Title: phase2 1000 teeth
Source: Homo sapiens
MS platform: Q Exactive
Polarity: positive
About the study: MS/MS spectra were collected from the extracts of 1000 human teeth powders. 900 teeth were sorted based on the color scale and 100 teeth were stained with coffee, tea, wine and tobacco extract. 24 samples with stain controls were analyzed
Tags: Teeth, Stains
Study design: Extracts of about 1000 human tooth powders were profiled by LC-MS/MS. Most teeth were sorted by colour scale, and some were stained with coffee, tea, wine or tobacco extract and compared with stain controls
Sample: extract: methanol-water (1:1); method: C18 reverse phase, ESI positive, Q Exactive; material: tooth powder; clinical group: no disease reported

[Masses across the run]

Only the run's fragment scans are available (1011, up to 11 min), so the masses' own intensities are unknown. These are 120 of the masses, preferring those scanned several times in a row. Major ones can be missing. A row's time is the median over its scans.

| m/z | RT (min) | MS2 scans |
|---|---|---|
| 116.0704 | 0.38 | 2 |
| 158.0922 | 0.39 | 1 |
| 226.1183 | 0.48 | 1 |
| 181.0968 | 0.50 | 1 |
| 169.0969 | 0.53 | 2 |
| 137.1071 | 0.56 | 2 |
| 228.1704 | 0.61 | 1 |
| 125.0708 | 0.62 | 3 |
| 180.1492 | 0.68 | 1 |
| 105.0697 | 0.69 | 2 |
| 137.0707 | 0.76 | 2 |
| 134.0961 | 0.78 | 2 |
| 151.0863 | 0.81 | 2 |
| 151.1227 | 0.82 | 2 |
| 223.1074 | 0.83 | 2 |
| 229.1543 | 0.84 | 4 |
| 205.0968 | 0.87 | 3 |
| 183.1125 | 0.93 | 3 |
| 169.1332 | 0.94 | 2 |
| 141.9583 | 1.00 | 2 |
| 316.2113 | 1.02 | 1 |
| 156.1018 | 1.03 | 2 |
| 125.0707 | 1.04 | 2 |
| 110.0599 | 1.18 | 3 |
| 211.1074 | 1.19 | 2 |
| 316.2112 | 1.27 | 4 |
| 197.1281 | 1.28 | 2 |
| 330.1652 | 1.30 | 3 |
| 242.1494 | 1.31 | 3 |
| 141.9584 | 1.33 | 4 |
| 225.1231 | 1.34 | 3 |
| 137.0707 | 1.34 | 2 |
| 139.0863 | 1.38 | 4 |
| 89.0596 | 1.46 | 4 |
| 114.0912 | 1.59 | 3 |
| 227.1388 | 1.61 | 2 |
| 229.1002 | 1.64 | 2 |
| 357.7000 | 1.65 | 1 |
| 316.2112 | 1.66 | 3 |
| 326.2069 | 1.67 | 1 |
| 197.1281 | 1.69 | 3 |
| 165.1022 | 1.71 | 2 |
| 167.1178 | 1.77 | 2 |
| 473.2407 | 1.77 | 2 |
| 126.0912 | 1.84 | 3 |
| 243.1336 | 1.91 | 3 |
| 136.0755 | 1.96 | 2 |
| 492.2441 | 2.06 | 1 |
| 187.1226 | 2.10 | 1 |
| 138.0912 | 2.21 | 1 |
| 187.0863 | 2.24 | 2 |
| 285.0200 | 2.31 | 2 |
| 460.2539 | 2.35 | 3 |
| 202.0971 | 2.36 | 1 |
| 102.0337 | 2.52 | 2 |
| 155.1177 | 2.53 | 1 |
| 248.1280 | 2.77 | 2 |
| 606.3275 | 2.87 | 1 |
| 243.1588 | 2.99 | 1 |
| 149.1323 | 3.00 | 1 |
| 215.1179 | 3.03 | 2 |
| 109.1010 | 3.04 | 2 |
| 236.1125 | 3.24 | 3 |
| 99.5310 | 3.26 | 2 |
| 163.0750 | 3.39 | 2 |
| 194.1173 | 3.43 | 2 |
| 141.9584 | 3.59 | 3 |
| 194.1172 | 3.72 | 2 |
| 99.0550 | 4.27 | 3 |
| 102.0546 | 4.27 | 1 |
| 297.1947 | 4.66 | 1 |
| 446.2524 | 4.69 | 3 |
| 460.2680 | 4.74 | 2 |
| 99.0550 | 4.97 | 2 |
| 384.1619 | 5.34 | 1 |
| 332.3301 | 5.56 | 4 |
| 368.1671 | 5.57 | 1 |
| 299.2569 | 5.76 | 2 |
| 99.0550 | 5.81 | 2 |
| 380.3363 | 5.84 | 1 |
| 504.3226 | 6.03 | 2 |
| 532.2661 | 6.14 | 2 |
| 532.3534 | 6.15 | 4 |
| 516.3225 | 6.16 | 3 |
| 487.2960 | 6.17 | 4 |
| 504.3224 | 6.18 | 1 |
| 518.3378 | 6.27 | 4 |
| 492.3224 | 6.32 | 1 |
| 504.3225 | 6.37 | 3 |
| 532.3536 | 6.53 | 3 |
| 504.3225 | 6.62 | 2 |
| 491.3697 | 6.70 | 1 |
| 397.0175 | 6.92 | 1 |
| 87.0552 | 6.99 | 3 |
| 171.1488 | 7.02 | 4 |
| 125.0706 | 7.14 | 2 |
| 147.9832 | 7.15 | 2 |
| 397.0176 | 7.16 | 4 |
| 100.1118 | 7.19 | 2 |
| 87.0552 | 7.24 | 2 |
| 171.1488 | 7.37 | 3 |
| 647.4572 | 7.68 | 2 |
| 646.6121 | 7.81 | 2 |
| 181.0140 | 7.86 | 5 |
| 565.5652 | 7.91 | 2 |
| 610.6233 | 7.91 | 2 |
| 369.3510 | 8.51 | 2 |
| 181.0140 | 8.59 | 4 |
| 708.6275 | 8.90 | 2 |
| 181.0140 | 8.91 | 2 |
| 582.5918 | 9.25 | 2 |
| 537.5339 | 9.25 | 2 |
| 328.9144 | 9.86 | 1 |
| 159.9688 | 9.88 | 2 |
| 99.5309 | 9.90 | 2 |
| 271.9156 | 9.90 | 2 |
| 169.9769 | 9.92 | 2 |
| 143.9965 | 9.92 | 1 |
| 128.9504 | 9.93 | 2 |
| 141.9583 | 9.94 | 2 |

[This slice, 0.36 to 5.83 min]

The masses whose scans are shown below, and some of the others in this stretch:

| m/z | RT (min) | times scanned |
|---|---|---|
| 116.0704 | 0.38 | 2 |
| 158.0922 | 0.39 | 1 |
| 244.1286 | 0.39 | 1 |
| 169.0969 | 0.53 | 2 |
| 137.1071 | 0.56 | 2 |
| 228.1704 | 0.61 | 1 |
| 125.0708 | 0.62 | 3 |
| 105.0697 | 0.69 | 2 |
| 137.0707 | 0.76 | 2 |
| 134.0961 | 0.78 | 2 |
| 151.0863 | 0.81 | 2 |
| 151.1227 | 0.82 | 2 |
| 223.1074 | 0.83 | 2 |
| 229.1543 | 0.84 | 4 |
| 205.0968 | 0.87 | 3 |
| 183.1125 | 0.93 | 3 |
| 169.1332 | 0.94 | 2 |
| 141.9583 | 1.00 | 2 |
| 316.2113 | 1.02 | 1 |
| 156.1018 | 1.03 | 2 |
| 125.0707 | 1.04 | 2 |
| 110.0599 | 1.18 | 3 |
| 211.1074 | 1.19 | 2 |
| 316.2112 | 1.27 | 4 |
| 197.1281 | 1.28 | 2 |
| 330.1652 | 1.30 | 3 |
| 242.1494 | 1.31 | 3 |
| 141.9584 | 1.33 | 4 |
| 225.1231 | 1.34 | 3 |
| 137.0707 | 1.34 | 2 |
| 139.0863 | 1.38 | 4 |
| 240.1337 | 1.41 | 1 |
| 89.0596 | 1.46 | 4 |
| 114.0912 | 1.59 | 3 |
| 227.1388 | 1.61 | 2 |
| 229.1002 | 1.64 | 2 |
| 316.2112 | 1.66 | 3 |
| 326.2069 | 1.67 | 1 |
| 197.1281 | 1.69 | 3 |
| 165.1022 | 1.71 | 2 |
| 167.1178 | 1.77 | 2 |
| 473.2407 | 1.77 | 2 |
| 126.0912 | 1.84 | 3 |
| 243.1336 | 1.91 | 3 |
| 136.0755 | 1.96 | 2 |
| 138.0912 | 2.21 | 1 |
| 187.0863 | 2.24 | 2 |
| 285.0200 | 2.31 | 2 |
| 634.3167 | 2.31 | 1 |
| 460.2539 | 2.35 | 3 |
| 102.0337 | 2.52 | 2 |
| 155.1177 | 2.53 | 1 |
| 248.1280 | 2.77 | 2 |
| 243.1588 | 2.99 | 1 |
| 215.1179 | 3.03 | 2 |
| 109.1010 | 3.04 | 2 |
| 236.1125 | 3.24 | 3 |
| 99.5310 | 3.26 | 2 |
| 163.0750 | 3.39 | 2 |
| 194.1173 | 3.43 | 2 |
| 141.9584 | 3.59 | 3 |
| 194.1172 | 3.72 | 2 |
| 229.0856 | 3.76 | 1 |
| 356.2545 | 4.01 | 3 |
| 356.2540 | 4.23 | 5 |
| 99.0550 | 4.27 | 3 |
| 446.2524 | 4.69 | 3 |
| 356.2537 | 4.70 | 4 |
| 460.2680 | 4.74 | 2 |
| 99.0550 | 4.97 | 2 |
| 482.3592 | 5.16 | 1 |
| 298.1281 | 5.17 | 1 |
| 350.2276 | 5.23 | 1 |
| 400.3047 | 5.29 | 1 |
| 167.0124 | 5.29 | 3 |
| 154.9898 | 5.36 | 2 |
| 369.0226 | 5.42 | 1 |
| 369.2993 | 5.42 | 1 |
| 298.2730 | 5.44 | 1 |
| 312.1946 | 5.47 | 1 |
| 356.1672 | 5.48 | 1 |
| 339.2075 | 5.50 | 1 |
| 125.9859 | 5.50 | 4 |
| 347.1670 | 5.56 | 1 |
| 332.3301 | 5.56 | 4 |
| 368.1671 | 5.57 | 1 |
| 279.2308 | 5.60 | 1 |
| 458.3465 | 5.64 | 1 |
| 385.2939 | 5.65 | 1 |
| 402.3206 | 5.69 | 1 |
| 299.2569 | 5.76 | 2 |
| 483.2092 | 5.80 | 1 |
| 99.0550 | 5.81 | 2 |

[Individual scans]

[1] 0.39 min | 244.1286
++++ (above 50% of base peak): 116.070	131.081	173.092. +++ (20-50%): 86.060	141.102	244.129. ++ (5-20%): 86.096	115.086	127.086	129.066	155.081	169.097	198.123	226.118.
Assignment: The ion is C10H18N3O4+. (p = 1.00).
Fragment ions: 86.060: C4H8NO+; 86.096: C5H12N+; 115.086: C5H11N2O+; 116.070: C5H10NO2+; 127.086: C6H11N2O+; 129.066: C5H9N2O2+; 131.081: C5H11N2O2+; 141.102: C7H13N2O+; 155.081: C7H11N2O2+; 169.097: C8H13N2O2+; 173.092: C7H13N2O3+; 198.123: C9H16N3O2+; 226.118: C10H16N3O3+; 244.129: C10H18N3O4+ precursor

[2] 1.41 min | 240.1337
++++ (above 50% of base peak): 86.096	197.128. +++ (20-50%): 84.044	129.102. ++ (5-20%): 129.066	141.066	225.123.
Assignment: The ion is C11H18N3O3+. This ion alone may not settle the call. (p = 0.95).
Fragment ions: 84.044: C4H6NO+; 86.096: C5H12N+; 129.066: C5H9N2O2+; 129.102: C6H13N2O+; 141.066: C6H9N2O2+; 197.128: C10H17N2O2+

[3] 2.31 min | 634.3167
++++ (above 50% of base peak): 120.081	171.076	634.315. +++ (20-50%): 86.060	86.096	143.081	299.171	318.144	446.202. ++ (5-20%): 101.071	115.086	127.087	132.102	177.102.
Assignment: Likely formula C29H43N7O9 ([M+H]+, ion C29H44N7O9+). (p = 0.99). Class: Polypeptides.
Fragment ions: 86.060: C4H8NO+; 86.096: C5H12N+; 101.071: C4H9N2O+; 115.086: C5H11N2O+; 120.081: C8H10N+; 127.087: C6H11N2O+; 132.102: C6H14NO2+; 143.081: C6H11N2O2+; 171.076: C7H11N2O3+; 177.102: C10H13N2O+; 446.202: C21H28N5O6+; 634.315: C29H44N7O9+ precursor

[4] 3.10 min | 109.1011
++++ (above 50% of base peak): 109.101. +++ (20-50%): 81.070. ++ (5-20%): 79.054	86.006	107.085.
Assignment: The ion is C8H13+. May be an in-source fragment. (p = 1.00).
Fragment ions: 79.054: C6H7+; 81.070: C6H9+; 109.101: C8H13+ precursor

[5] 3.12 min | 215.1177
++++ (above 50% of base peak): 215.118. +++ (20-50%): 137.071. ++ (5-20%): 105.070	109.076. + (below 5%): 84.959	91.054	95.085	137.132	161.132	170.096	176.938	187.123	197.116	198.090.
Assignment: Likely formula C13H14N2O ([M+H]+, ion C13H15N2O+). (p = 0.81).
Fragment ions: 91.054: C7H7+; 95.085: C7H11+; 105.070: C8H9+; 109.076: C6H9N2+; 137.071: C7H9N2O+; 170.096: C12H12N+; 187.123: C12H15N2+; 198.090: C13H12NO+; 215.118: C13H15N2O+ precursor

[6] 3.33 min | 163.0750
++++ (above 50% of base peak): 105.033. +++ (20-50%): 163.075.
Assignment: The ion is C10H11O2+. (p = 1.00).
Fragment ions: 105.033: C7H5O+; 163.075: C10H11O2+ precursor

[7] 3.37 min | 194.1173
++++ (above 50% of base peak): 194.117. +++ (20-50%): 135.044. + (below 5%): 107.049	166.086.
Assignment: The ion is C11H16NO2+. (p = 0.99).
Fragment ions: 107.049: C7H7O+; 135.044: C8H7O2+; 166.086: C9H12NO2+; 194.117: C11H16NO2+ precursor

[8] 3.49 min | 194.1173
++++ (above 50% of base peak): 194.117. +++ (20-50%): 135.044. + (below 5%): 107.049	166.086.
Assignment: The ion is C11H16NO2+. (p = 1.00).
Fragment ions: 107.049: C7H7O+; 135.044: C8H7O2+; 166.086: C9H12NO2+; 194.117: C11H16NO2+ precursor

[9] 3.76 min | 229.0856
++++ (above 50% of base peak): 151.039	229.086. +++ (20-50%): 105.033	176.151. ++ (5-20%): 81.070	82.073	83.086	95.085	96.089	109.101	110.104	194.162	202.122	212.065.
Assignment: Likely formula C14H12O3 ([M+H]+, ion C14H13O3+). (p = 0.98).
Possible structures for C14H12O3 [M+H]+ (probability): 0.17 oxybenzone, COc1ccc(C(=O)c2ccccc2)c(O)c1; 0.83 other
Fragment ions: 81.070: C6H9+; 105.033: C7H5O+; 151.039: C8H7O3+; 229.086: C14H13O3+ precursor

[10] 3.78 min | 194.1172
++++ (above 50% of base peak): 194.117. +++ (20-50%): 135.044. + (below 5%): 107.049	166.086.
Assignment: The ion is C11H16NO2+. (p = 0.99).
Fragment ions: 107.049: C7H7O+; 135.044: C8H7O2+; 166.086: C9H12NO2+; 194.117: C11H16NO2+ precursor

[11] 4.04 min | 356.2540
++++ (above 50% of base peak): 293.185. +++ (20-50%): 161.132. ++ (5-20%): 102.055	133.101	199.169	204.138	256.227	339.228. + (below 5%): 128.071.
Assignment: Tentative composition C18H34N3O4+. (p = 0.85).
Fragment ions: 102.055: C4H8NO2+; 128.071: C6H10NO2+; 133.101: C10H13+; 161.132: C12H17+; 199.169: C12H23O2+; 256.227: C15H30NO2+; 293.185: C16H25N2O3+; 339.228: C18H31N2O4+

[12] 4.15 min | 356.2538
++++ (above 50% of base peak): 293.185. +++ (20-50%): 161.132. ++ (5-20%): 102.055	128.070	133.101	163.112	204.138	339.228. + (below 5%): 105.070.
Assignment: Likely formula C18H30N2O4 ([M+NH4]+, ion C18H34N3O4+). (p = 0.71).
Fragment ions: 102.055: C4H8NO2+; 105.070: C8H9+; 128.070: C6H10NO2+; 133.101: C10H13+; 161.132: C12H17+; 163.112: C11H15O+; 293.185: C16H25N2O3+; 339.228: C18H31N2O4+

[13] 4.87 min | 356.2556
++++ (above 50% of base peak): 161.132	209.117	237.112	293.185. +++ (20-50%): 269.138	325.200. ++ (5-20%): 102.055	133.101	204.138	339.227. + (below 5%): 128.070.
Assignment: Low-mass fragments fit 161.132 C12H17+, 133.101 C10H13+, 102.055 C4H8NO2+. Formula: undetermined. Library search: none.

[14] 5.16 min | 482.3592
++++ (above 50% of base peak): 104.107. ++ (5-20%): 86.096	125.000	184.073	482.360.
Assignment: Likely the lipid LPC O-16:0 (C24H52NO6P, [M+H]+). (p = 0.84).
Fragment ions: 86.096: C5H12N+; 104.107: C5H14NO+; 125.000: C2H6O4P+; 184.073: C5H15NO4P+; 482.360: C24H53NO6P+ precursor

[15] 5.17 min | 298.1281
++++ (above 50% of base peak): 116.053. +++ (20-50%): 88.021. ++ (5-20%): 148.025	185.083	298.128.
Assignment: Tentative composition C15H24NOS2+. (p = 0.51).
Fragment ions: 88.021: C3H6NS+; 116.053: C5H10NS+; 148.025: C5H10NS2+; 298.128: C15H24NOS2+ precursor

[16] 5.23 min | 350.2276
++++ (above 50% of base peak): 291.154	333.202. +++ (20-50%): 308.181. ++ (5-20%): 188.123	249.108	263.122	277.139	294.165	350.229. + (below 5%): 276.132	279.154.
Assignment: Mass differences fit NH3 to 333.202, C3H6 to 308.181, C3H9N to 291.154. Ranked ion formulas (unconfirmed): C15H32N3O6+, score 0.71. If right, neutral C15H31N3O6, [M+H]+. If C15H32N3O6+: fragment formulas: 333.202 C15H29N2O6+, 308.181 C12H26N3O6+, 294.165 C11H24N3O6+, 291.154 C12H23N2O6+, 279.154 C11H23N2O6+, 277.139 C11H21N2O6+, 263.122 C10H19N2O6+, 249.108 C9H17N2O6+. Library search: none.

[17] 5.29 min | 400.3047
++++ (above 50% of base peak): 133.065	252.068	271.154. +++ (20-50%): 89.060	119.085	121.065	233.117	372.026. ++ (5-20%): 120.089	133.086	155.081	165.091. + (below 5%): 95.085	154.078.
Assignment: The ion is C22H42NO5+. (p = 1.00). Class: Benzene and substituted derivatives.
Fragment ions: 95.085: C7H11+; 119.085: C9H11+; 121.065: C8H9O+; 133.065: C9H9O+; 165.091: C10H13O2+; 271.154: C14H23O5+

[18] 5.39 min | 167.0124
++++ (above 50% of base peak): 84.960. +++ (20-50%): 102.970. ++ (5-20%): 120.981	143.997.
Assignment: Reads as inorganic or metal-containing ion. (p = 0.80)

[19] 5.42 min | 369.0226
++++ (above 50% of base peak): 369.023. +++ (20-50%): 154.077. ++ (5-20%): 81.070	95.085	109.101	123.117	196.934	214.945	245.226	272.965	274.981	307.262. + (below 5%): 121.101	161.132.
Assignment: Reads as inorganic or metal-containing ion. A better scan would help confirm this. (p = 0.78)

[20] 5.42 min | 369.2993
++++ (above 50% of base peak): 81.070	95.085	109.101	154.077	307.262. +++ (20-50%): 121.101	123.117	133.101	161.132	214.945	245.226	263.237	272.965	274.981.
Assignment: The ion is C22H41O4+. (p = 1.00). Class: Fatty Acyls.
Fragment ions: 81.070: C6H9+; 95.085: C7H11+; 109.101: C8H13+; 121.101: C9H13+; 123.117: C9H15+; 133.101: C10H13+; 161.132: C12H17+; 263.237: C18H31O+; 307.262: C20H35O2+

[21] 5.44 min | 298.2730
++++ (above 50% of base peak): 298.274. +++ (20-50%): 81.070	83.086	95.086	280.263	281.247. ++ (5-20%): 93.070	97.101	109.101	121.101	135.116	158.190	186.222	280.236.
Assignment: Tentatively the lipid NAE 16:1 (C18H35NO2, [M+H]+). (p = 0.92).
Fragment ions: 81.070: C6H9+; 83.086: C6H11+; 93.070: C7H9+; 95.086: C7H11+; 97.101: C7H13+; 109.101: C8H13+; 121.101: C9H13+; 135.116: C10H15+; 158.190: C10H24N+; 186.222: C12H28N+; 280.263: C18H34NO+; 281.247: C18H33O2+; 298.274: C18H36NO2+ precursor

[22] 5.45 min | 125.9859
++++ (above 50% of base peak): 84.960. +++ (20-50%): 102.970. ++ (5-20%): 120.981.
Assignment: Likely calcium adduct ion: CaC3H4NO2+. (p = 0.65)

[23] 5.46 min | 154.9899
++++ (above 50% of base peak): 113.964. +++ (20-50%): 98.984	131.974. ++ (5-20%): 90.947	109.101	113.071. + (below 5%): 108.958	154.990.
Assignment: Reads as inorganic or metal-containing ion. (p = 0.80)

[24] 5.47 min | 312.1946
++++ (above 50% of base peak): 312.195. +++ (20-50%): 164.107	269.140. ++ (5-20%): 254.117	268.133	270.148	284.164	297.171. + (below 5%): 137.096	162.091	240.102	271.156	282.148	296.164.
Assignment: [M+H]+ of C20H25NO2; a weak lead is CC1=CC(=O)C(C(C)C)=CC1=Nc1cc(C(C)C)c(O)cc1C or something close to it. (p = 0.51).
Possible structures for C20H25NO2 [M+H]+ (probability): 0.41 CC1=CC(=O)C(C(C)C)=CC1=Nc1cc(C(C)C)c(O)cc1C; 0.59 other
Fragment ions: 137.096: C9H13O+; 162.091: C10H12NO+; 164.107: C10H14NO+; 240.102: C15H14NO2+; 254.117: C16H16NO2+; 268.133: C17H18NO2+; 269.140: C17H19NO2+•; 270.148: C17H20NO2+; 282.148: C18H20NO2+; 284.164: C18H22NO2+; 296.164: C19H22NO2+; 297.171: C19H23NO2+•; 312.195: C20H26NO2+ precursor

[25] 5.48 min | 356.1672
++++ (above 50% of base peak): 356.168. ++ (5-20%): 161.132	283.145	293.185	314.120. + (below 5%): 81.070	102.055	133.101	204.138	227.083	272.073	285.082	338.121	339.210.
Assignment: Mass differences fit C3H6 to 314.120. Low-mass fragments fit 161.132 C12H17+, 133.101 C10H13+. Formula: undetermined. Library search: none.

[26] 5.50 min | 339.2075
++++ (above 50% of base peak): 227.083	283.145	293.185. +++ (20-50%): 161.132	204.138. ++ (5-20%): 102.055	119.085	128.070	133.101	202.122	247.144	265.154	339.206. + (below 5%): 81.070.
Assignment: Mass differences fit C4H8 to 283.145. Low-mass fragments fit 161.132 C12H17+, 133.101 C10H13+, 119.085 C9H11+, 102.055 C4H8NO2+. Formula: undetermined. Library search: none.

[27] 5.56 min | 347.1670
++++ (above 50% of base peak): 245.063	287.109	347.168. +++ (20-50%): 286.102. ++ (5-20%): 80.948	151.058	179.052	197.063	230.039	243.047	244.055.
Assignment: Ranked ion formulas (unconfirmed): C20H27O3S+, score 0.22. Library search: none.

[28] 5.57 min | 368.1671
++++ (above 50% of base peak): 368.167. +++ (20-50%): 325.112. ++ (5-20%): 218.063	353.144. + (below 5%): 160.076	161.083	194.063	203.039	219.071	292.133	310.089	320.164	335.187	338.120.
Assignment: Likely formula C22H25NO2S ([M+H]+, ion C22H26NO2S+). (p = 0.81).
Fragment ions: 160.076: C10H10NO+; 194.063: C10H12NOS+; 218.063: C12H12NOS+; 219.071: C12H13NOS+•; 292.133: C19H18NO2+; 310.089: C18H16NO2S+; 320.164: C21H22NO2+; 325.112: C19H19NO2S+•; 335.187: C22H25NO2+•; 338.120: C20H20NO2S+; 353.144: C21H23NO2S+•; 368.167: C22H26NO2S+ precursor

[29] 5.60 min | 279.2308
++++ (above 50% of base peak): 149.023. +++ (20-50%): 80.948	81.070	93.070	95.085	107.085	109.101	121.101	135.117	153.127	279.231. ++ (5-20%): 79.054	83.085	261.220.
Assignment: The ion is C18H31O2+. (p = 1.00). Class: Fatty Acyls.
Fragment ions: 79.054: C6H7+; 81.070: C6H9+; 83.085: C6H11+; 93.070: C7H9+; 95.085: C7H11+; 107.085: C8H11+; 109.101: C8H13+; 121.101: C9H13+; 135.117: C10H15+; 153.127: C10H17O+; 261.220: C18H29O+; 279.231: C18H31O2+ precursor

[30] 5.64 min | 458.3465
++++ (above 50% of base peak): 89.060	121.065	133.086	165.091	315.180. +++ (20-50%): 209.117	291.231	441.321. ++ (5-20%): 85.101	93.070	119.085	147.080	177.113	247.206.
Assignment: Likely formula C25H44O6 ([M+NH4]+, ion C25H48NO6+). (p = 1.00). Class: Benzene and substituted derivatives.
Possible structures for C25H44O6 [M+NH4]+ (probability): 0.28 CCCCCCC(C)(C)c1ccc(OCCOCCOCCOCCOCCO)cc1; 0.14 CCCCCCCCCc1ccc(OCCOCCOCCOCCOCCO)cc1; 0.58 other
Fragment ions: 85.101: C6H13+; 93.070: C7H9+; 119.085: C9H11+; 121.065: C8H9O+; 147.080: C10H11O+; 165.091: C10H13O2+; 209.117: C12H17O3+; 247.206: C17H27O+; 315.180: C16H27O6+; 441.321: C25H45O6+

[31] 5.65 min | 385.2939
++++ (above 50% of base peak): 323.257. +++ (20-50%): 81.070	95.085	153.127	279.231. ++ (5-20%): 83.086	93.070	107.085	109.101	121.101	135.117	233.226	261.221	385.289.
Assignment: Tentative composition C22H41O5+. (p = 0.77).
Fragment ions: 81.070: C6H9+; 83.086: C6H11+; 93.070: C7H9+; 95.085: C7H11+; 107.085: C8H11+; 109.101: C8H13+; 121.101: C9H13+; 135.117: C10H15+; 153.127: C10H17O+; 233.226: C17H29+; 279.231: C18H31O2+; 323.257: C20H35O3+

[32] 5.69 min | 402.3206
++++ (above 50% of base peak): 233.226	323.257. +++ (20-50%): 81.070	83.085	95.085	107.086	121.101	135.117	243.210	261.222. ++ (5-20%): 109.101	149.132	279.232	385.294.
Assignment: Likely formula C22H40O5 ([M+NH4]+, ion C22H44NO5+). (p = 0.94). Class: Fatty Acyls.
Possible structures for C22H40O5 [M+NH4]+ (probability): 0.07 CCCCCC=CCC1OC1CCCCCCCC(=O)OCCOCCO (in silico); 0.03 CCCCCC1OC1CC=CCCCCCCCC(=O)OCCOCCO (in silico); 0.90 other
Fragment ions: 81.070: C6H9+; 83.085: C6H11+; 95.085: C7H11+; 107.086: C8H11+; 109.101: C8H13+; 121.101: C9H13+; 135.117: C10H15+; 149.132: C11H17+; 323.257: C20H35O3+; 385.294: C22H41O5+

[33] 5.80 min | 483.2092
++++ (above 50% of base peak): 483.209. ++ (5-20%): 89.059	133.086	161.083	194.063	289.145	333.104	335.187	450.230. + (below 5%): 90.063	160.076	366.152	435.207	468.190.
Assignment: Mass differences fit CH4S to 435.207. Low-mass fragments fit 89.059 C4H9O2+. Formula: undetermined. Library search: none.

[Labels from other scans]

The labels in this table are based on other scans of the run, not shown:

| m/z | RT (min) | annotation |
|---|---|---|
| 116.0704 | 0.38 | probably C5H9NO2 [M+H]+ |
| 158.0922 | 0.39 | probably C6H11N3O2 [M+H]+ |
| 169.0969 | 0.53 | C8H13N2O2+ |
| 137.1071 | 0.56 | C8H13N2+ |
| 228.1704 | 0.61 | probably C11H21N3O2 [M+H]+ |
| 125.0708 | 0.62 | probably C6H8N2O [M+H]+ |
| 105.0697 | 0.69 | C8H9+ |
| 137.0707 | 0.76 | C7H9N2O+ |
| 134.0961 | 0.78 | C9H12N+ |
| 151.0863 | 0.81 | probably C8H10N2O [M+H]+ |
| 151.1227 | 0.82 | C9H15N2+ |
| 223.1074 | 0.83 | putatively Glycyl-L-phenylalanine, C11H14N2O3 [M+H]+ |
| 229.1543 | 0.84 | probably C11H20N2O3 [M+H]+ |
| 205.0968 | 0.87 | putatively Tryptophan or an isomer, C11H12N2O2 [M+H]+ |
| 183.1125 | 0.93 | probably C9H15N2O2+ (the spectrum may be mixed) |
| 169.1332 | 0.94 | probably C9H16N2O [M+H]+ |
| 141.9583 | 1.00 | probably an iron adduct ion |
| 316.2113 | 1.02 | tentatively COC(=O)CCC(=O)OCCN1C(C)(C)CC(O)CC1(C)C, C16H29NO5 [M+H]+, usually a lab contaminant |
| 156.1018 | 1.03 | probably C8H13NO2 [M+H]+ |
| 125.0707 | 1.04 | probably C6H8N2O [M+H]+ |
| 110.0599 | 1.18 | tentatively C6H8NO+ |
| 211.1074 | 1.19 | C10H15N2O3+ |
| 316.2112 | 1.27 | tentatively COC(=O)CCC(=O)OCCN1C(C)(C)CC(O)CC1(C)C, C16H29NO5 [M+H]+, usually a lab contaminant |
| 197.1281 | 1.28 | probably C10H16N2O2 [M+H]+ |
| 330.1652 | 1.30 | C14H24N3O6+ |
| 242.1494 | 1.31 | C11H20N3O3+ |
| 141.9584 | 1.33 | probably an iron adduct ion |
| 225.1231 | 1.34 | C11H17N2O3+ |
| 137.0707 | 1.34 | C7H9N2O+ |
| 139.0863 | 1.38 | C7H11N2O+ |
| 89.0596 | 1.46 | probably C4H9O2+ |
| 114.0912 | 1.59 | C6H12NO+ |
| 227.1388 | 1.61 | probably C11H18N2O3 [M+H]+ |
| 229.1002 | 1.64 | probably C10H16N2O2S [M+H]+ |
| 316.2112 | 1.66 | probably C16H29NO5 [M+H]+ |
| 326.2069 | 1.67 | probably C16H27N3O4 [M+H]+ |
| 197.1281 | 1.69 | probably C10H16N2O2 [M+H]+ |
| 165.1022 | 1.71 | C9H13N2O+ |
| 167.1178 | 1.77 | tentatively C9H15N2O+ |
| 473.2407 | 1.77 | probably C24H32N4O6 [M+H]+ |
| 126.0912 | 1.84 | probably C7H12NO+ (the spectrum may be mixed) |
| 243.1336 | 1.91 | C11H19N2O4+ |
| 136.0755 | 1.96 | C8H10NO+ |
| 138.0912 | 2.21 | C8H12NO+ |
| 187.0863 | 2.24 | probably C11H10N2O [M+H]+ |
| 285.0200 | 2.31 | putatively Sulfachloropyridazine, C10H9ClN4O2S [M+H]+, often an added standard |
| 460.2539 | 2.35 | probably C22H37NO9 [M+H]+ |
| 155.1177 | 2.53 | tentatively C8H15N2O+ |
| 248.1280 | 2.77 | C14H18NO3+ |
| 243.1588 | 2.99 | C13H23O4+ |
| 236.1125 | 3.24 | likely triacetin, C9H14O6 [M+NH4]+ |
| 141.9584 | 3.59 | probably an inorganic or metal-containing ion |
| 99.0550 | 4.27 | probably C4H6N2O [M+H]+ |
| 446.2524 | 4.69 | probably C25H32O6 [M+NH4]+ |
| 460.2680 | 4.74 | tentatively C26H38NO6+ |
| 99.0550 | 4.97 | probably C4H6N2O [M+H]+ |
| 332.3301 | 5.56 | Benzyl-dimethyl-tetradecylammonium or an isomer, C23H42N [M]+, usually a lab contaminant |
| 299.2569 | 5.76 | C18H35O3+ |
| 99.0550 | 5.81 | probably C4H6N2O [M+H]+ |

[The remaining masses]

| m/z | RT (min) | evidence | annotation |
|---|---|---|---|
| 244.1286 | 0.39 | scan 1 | C10H18N3O4+ |
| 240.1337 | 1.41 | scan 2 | probably C11H18N3O3+ |
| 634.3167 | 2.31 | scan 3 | probably C29H43N7O9 [M+H]+ |
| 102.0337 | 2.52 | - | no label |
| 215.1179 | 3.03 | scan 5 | probably C13H14N2O [M+H]+ |
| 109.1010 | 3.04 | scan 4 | C8H13+ |
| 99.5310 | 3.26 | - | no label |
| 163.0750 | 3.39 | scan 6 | C10H11O2+ |
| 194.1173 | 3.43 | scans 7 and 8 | C11H16NO2+ |
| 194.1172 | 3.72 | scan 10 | C11H16NO2+ |
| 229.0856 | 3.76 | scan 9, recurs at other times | probably C14H12O3 [M+H]+ (perhaps background, or a peak's tail) |
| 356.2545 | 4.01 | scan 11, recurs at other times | tentatively C18H34N3O4+ (perhaps background, or a peak's tail) |
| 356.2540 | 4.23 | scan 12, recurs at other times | probably C18H30N2O4 [M+NH4]+ (perhaps background, or a peak's tail) |
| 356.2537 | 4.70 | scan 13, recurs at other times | no label (perhaps background, or a peak's tail) |
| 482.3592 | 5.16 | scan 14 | likely LPC O-16:0, C24H52NO6P [M+H]+ |
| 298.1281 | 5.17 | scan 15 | tentatively C15H24NOS2+ |
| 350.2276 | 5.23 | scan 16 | no label |
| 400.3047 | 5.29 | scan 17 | C22H42NO5+ |
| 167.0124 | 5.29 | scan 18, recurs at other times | probably an inorganic or metal-containing ion (perhaps background, or a peak's tail) |
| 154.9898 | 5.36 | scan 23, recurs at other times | probably an inorganic or metal-containing ion (perhaps background, or a peak's tail) |
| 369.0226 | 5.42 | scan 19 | probably an inorganic or metal-containing ion |
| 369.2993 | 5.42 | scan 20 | C22H41O4+ |
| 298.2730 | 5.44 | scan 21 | tentatively NAE 16:1, C18H35NO2 [M+H]+ |
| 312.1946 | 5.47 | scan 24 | tentatively CC1=CC(=O)C(C(C)C)=CC1=Nc1cc(C(C)C)c(O)cc1C or an isomer, C20H25NO2 [M+H]+ |
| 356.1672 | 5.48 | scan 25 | no label |
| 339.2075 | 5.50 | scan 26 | no label |
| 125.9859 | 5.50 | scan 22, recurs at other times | probably a calcium adduct ion (perhaps background, or a peak's tail) |
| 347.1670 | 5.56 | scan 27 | no label |
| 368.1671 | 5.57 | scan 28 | probably C22H25NO2S [M+H]+ |
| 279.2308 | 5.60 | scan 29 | C18H31O2+ |
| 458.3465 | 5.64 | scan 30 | probably C25H44O6 [M+NH4]+ |
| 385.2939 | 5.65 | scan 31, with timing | probably [M+H]+ of the molecule that gives 402.3206 (C22H40O5) |
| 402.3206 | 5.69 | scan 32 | probably C22H40O5 [M+NH4]+ |
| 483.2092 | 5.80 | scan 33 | no label |

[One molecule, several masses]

- At 5.69 min, 2 masses probably come from one molecule, C22H40O5: 402.3206 [M+NH4]+ and 385.2939 [M+H]+.